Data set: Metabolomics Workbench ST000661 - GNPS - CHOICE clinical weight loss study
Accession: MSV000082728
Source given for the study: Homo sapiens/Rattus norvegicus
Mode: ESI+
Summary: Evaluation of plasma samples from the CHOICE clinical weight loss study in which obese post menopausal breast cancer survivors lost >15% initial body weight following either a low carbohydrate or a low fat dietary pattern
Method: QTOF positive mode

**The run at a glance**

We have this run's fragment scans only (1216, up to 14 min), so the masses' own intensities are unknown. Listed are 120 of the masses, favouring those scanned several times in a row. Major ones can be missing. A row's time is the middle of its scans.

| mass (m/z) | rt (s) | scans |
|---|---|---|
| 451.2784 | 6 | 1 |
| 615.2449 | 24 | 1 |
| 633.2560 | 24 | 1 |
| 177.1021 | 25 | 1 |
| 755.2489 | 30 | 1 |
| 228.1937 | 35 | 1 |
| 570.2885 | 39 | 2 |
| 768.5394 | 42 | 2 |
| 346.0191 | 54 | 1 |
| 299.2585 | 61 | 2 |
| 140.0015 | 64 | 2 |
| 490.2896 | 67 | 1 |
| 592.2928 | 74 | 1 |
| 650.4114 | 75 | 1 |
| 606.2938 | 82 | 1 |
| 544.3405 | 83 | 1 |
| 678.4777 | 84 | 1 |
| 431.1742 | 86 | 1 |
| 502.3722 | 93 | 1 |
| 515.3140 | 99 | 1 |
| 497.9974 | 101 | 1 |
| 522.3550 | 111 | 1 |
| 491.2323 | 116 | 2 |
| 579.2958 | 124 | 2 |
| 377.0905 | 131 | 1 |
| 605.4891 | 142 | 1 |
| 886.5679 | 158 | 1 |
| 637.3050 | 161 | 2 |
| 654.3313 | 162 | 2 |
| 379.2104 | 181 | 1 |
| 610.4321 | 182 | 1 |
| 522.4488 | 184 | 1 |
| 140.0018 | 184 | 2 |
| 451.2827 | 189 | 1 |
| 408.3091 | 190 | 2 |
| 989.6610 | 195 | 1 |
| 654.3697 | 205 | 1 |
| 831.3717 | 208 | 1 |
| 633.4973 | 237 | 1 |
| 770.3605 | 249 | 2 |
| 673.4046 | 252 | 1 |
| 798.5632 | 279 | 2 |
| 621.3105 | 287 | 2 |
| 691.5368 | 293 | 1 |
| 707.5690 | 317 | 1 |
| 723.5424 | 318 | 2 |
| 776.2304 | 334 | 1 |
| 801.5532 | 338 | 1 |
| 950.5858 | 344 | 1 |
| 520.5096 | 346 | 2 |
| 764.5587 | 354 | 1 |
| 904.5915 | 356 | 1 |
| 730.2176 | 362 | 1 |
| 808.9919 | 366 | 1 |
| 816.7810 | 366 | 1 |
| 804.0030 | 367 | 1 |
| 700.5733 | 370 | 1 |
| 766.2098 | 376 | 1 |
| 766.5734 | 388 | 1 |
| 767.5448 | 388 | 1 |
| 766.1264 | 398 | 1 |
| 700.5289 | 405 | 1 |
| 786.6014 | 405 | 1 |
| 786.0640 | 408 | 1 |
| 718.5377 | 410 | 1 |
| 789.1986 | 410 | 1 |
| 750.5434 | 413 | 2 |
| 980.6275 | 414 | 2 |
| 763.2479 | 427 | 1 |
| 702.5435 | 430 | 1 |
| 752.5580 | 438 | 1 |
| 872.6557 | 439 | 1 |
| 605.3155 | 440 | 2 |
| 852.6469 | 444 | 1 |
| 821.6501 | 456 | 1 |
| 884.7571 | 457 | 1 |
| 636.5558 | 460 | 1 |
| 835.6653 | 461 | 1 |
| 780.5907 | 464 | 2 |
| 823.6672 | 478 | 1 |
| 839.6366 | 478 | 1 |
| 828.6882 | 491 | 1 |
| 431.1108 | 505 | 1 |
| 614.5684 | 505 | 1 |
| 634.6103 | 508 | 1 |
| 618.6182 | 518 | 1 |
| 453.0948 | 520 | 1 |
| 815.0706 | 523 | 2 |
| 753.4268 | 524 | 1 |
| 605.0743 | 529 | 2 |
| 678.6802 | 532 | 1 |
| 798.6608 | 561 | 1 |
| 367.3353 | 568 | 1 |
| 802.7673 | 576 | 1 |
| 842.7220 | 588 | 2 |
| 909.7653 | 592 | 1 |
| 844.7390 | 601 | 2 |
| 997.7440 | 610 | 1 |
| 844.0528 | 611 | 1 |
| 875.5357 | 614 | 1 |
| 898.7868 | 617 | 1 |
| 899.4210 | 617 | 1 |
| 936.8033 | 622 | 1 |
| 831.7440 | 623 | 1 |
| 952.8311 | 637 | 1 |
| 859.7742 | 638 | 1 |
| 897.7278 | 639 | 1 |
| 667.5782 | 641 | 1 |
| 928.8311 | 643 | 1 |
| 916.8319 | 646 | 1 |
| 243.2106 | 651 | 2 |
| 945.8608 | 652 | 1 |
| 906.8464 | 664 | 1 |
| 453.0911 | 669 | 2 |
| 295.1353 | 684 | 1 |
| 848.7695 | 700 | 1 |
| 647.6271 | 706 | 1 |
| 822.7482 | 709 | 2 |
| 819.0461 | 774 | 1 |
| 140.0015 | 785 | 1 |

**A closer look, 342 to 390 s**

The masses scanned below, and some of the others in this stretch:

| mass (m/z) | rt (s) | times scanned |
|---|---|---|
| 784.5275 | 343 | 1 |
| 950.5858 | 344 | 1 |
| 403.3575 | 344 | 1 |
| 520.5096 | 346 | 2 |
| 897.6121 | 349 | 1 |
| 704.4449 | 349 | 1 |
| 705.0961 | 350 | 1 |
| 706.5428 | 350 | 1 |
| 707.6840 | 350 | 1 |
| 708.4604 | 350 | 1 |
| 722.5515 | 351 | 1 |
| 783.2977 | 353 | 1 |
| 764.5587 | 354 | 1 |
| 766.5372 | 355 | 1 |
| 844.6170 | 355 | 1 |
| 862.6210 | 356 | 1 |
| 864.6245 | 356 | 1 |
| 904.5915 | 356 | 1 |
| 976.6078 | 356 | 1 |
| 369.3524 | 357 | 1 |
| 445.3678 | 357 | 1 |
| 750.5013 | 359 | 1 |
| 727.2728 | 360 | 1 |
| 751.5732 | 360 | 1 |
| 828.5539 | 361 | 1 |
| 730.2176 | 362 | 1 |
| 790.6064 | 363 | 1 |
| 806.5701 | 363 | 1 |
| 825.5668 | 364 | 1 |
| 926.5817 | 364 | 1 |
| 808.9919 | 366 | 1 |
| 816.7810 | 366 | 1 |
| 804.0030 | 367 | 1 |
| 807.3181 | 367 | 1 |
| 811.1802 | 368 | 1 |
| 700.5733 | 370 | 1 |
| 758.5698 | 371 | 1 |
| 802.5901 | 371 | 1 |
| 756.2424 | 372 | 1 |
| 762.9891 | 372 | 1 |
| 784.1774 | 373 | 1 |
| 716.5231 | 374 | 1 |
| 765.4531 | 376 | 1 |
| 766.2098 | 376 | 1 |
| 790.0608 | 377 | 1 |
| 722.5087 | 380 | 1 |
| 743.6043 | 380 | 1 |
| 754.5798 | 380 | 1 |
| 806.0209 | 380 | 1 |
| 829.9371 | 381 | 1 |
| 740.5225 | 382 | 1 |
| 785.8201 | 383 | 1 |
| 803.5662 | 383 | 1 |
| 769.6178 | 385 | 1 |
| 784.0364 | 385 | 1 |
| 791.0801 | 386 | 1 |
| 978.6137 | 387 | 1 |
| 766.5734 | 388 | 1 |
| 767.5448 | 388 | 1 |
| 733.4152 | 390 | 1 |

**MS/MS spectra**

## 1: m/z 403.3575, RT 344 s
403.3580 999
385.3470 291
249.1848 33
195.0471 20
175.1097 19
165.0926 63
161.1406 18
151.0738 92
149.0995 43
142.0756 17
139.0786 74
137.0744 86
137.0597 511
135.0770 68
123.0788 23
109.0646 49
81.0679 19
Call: Ion C27H47O2+, likely [M+H]+ of C27H46O2; structure open. This scan alone may not settle the call. (p = 0.72).
Fragment ions: 403.3580 = C27H47O2+ (precursor); 385.3470 = C27H45O+; 249.1848 = C16H25O2+; 137.0597 = C8H9O2+; 109.0646 = C7H9O+
Possible structures for C27H46O2 [M+H]+ (probability): delta-Tocopherol, Cc1cc(O)cc2c1OC(C)(CCCC(C)CCCC(C)CCCC(C)C)CC2, p=0.36; CC1=CC(=O)C=C(CCC(C)CCCC(C)CCCC(C)CCCC(C)C)C1=O (in silico), p=0.07; Cc1cc2c(cc1O)CCC(C)(CCCC(C)CCCC(C)CCCC(C)C)O2, p=0.03; something else, p=0.54

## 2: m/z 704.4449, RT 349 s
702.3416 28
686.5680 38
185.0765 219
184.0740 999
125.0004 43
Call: Ion C36H67NO10P+, likely [M+H]+ of C36H66NO10P; structure open. (p = 0.83). Class: Glycerophospholipids.
Fragment ions: 184.0740 = C5H15NO4P+; 125.0004 = C2H6O4P+

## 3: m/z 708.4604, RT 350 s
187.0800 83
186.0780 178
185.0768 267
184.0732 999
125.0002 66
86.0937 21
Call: Precursor ion composition C39H67NO8P+; no structure assigned.
Fragment ions: 184.0732 = C5H15NO4P+; 125.0002 = C2H6O4P+

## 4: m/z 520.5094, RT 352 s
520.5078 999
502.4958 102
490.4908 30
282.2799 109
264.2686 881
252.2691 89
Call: Composition C34H66NO2+; not identified further. (p = 1.00). Class: Sphingolipids.
Fragment ions: 520.5078 = C34H66NO2+ (precursor); 282.2799 = C18H36NO+; 264.2686 = C18H34N+; 252.2691 = C17H34N+

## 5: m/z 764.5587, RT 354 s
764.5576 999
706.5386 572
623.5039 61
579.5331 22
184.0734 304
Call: Lipid: PC O-36:6 (C44H78NO7P, [M+H]+).
Fragment ions: 764.5576 = C44H79NO7P+ (precursor); 184.0734 = C5H15NO4P+

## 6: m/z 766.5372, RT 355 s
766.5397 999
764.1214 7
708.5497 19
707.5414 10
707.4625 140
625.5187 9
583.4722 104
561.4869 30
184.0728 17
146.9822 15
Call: Composition C41H78NNaO8P+; not identified further. (p = 0.98). Class: Glycerophospholipids.
Fragment ions: 766.5397 = C41H78NNaO8P+ (precursor); 707.4625 = C38H69NaO8P+; 146.9822 = C2H5NaO4P+

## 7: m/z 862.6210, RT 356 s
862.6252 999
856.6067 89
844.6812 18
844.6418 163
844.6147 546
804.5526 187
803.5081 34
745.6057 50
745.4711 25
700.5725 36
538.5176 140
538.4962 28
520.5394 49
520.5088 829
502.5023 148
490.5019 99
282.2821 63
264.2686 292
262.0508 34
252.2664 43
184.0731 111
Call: [M+H]+ of C46H87NO13. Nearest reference: Hex2Cer 18:1;O2/16:0; the fit is partial. Double-bond positions are not determined. Compound class: dihexosylceramide.
Fragment ions: 862.6252 = C46H88NO13+ (precursor); 700.5725 = C40H78NO8+; 538.5176 = C34H68NO3+; 520.5088 = C34H66NO2+; 264.2686 = C18H34N+

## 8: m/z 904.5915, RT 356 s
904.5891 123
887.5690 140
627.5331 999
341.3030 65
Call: Ion C47H87NO13P+, likely [M+NH4]+ of C47H83O13P; structure open. (p = 0.99). Class: Glycerophospholipids.
Fragment ions: 904.5891 = C47H87NO13P+ (precursor); 887.5690 = C47H84O13P+; 627.5331 = C41H71O4+

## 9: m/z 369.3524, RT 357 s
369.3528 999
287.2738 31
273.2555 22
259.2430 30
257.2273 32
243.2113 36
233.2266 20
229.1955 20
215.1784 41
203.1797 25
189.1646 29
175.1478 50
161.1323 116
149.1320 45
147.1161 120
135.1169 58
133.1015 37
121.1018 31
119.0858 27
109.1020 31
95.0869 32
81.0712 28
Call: Composition C27H45+; not identified further. (p = 1.00). Class: Steroids and steroid derivatives.
Fragment ions: 369.3528 = C27H45+ (precursor); 287.2738 = C21H35+; 259.2430 = C19H31+; 257.2273 = C19H29+; 243.2113 = C18H27+; 233.2266 = C17H29+; 229.1955 = C17H25+; 203.1797 = C15H23+; 189.1646 = C14H21+; 175.1478 = C13H19+; 161.1323 = C12H17+; 149.1320 = C11H17+; 135.1169 = C10H15+; 133.1015 = C10H13+; 121.1018 = C9H13+; 119.0858 = C9H11+; 109.1020 = C8H13+

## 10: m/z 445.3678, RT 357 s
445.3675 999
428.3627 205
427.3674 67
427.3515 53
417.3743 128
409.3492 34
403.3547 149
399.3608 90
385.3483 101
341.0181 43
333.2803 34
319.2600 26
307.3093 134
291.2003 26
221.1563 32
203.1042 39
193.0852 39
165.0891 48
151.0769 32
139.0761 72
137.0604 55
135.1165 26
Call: Composition C29H49O3+; not identified further. This scan alone may not settle the call.

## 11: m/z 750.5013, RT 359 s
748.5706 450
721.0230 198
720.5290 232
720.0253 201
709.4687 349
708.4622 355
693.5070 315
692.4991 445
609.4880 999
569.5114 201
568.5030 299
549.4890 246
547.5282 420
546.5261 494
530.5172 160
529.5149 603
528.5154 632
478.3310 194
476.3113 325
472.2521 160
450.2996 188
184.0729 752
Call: Ranked ion formulas (unconfirmed): C40H74NNaO8P+, score 0.10.

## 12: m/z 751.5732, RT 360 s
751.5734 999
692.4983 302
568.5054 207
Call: [M+Na]+ of SM 36:2;O2, C41H81N2O6P. (p = 1.00).
Fragment ions: 751.5734 = C41H81N2NaO6P+ (precursor); 692.4983 = C38H72NNaO6P+; 568.5054 = C36H67NNaO2+

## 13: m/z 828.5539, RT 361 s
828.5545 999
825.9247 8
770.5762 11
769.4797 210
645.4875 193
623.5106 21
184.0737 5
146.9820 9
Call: Ion C46H80NNaO8P+, likely [M+Na]+ of C46H80NO8P; structure open. (p = 0.92). Class: Glycerophospholipids.
Fragment ions: 828.5545 = C46H80NNaO8P+ (precursor); 769.4797 = C43H71NaO8P+; 146.9820 = C2H5NaO4P+

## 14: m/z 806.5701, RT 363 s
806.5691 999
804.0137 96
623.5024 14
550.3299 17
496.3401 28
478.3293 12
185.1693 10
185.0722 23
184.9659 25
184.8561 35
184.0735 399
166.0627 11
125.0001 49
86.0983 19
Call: Elutes with scan 13, and together they fit one molecule, C46H80NO8P, as [M+Na]+ there and [M+H]+ here. phosphatidylcholine; PC 38:6; C46H80NO8P; [M+H]+.
Fragment ions: 806.5691 = C46H81NO8P+ (precursor); 550.3299 = C30H49NO6P+; 496.3401 = C24H51NO7P+; 184.0735 = C5H15NO4P+; 125.0001 = C2H6O4P+

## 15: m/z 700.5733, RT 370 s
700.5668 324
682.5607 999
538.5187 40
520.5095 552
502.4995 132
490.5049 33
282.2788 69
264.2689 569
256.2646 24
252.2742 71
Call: The fragments point to hexosylceramide: HexCer 18:1;O2/16:0, C40H77NO8, [M+H]+.
Fragment ions: 700.5668 = C40H78NO8+ (precursor); 682.5607 = C40H76NO7+; 538.5187 = C34H68NO3+; 520.5095 = C34H66NO2+; 502.4995 = C34H64NO+; 282.2788 = C18H36NO+; 264.2689 = C18H34N+

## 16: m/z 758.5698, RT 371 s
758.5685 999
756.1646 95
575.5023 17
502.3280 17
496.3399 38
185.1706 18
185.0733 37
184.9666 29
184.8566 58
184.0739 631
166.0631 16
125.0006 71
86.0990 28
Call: Fragments are those of a phosphatidylcholine. Mass fits PC 34:2, C42H80NO8P, as [M+H]+.
Fragment ions: 758.5685 = C42H81NO8P+ (precursor); 496.3399 = C24H51NO7P+; 184.0739 = C5H15NO4P+; 125.0006 = C2H6O4P+

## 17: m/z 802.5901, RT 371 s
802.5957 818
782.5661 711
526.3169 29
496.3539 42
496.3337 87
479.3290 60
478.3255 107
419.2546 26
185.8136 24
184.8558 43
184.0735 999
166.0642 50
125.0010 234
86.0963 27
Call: Likely the lipid PC 36:2;O (C44H84NO9P, [M+H]+). This scan alone may not settle the call. (p = 0.76).
Fragment ions: 802.5957 = C44H85NO9P+ (precursor); 184.0735 = C5H15NO4P+; 125.0010 = C2H6O4P+

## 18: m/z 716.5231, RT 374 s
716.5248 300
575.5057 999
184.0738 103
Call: Composition C39H75NO8P+; not identified further. (p = 0.98). Class: Glycerophospholipids.
Fragment ions: 716.5248 = C39H75NO8P+ (precursor); 575.5057 = C37H67O4+; 184.0738 = C5H15NO4P+

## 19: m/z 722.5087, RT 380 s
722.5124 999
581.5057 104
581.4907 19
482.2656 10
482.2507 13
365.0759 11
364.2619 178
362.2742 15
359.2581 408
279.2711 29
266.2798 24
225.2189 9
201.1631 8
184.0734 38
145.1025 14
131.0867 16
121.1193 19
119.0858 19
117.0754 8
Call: Composition C41H73NO7P+; not identified further. (p = 1.00). Class: Glycerophospholipids.
Fragment ions: 722.5124 = C41H73NO7P+ (precursor); 581.5057 = C36H70O3P+; 364.2619 = C18H39NO4P+; 359.2581 = C23H35O3+; 184.0734 = C5H15NO4P+; 119.0858 = C9H11+

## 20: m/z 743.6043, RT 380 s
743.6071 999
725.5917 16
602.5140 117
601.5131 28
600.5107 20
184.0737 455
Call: [M+H]+ of SM 37:2;O2, C42H83N2O6P (rule-based lipid annotation).
Fragment ions: 743.6071 = C42H84N2O6P+ (precursor); 600.5107 = C35H71NO4P+; 184.0737 = C5H15NO4P+

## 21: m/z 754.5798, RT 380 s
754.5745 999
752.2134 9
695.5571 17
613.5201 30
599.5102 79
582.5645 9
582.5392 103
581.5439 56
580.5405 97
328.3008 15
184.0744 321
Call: Best ion formula, uncertain: C43H81NO7P+.
Fragment ions: 754.5745 = C43H81NO7P+ (precursor); 613.5201 = C40H69O4+; 328.3008 = C23H38N+; 184.0744 = C5H15NO4P+

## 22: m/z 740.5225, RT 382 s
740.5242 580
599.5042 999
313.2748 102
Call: Composition C41H75NO8P+; not identified further. (p = 1.00). Class: Glycerophospholipids.
Fragment ions: 740.5242 = C41H75NO8P+ (precursor); 599.5042 = C39H67O4+; 313.2748 = C19H37O3+

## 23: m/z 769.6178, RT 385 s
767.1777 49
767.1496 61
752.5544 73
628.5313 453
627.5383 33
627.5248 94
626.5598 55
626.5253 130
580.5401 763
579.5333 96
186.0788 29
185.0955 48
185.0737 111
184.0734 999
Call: Formula only (level 4): ion C44H86N2O6P+; adduct uncertain.
Fragment ions: 185.0955 = C13H13O+; 184.0734 = C5H15NO4P+

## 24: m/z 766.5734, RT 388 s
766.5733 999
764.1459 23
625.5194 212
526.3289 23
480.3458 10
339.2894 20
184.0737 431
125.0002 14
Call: Level 3: PC O-36:5 | C44H80NO7P | [M+H]+.
Fragment ions: 766.5733 = C44H81NO7P+ (precursor); 526.3289 = C28H49NO6P+; 339.2894 = C21H39O3+; 184.0737 = C5H15NO4P+

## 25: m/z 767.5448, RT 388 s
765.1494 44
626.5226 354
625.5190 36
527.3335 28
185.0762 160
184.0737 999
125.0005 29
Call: Composition C43H77NO8P+; not identified further. (p = 0.96) Class: Glycerophospholipids. The selected precursor is its M+1 isotope peak.

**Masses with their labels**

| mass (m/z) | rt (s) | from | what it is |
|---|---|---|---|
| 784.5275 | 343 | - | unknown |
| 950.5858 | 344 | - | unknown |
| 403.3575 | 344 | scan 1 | probably C27H46O2 [M+H]+ |
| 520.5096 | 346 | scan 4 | C34H66NO2+ |
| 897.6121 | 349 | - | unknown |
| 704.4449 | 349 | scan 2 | probably C36H66NO10P [M+H]+ |
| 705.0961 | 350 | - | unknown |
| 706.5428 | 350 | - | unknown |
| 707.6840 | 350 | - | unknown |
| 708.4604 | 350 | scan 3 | C39H67NO8P+ |
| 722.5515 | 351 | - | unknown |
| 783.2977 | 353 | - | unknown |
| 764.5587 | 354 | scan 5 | PC O-36:6, C44H78NO7P [M+H]+ |
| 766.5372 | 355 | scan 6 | C41H78NNaO8P+ |
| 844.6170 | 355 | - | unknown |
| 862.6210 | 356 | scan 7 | tentatively Hex2Cer 18:1;O2/16:0 or an isomer, C46H87NO13 [M+H]+ |
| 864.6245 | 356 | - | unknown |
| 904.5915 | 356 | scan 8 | probably C47H83O13P [M+NH4]+ |
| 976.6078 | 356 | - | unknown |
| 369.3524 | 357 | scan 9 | C27H45+ |
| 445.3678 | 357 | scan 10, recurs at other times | probably C29H49O3+ (perhaps background, or a peak's tail) |
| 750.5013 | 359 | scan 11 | unknown |
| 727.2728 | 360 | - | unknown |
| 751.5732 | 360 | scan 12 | SM 36:2;O2, C41H81N2O6P [M+Na]+ |
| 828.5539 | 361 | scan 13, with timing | probably [M+Na]+ of the molecule that gives 806.5701 (PC 38:6) |
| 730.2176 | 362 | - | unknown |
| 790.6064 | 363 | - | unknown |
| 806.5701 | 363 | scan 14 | PC 38:6, C46H80NO8P [M+H]+ |
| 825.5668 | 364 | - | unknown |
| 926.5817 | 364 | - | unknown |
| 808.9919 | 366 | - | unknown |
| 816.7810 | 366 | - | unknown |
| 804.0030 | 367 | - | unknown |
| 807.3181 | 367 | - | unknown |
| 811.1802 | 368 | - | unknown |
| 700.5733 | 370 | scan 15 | HexCer 18:1;O2/16:0, C40H77NO8 [M+H]+ |
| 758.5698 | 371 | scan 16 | PC 34:2, C42H80NO8P [M+H]+ |
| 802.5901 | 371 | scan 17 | likely PC 36:2;O, C44H84NO9P [M+H]+ |
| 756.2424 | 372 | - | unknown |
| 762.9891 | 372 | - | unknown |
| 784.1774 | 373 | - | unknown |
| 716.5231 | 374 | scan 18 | C39H75NO8P+ |
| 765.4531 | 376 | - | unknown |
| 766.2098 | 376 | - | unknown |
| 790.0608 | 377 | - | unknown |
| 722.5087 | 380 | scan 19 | C41H73NO7P+ |
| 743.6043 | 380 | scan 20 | SM 37:2;O2, C42H83N2O6P [M+H]+ |
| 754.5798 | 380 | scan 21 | tentatively C43H81NO7P+ |
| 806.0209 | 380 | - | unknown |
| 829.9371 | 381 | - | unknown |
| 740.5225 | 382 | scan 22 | C41H75NO8P+ |
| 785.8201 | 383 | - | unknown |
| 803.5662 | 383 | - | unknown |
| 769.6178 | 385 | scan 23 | C44H86N2O6P+ |
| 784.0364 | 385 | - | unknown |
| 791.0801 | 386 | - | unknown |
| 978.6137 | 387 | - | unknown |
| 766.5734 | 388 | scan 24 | PC O-36:5, C44H80NO7P [M+H]+ |
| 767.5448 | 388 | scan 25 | perhaps an isotope peak of C43H77NO8P+ |
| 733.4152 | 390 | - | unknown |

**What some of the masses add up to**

- At 363 s, 2 masses probably come from one molecule, PC 38:6 (C46H80NO8P): 806.5701 [M+H]+ and 828.5539 [M+Na]+.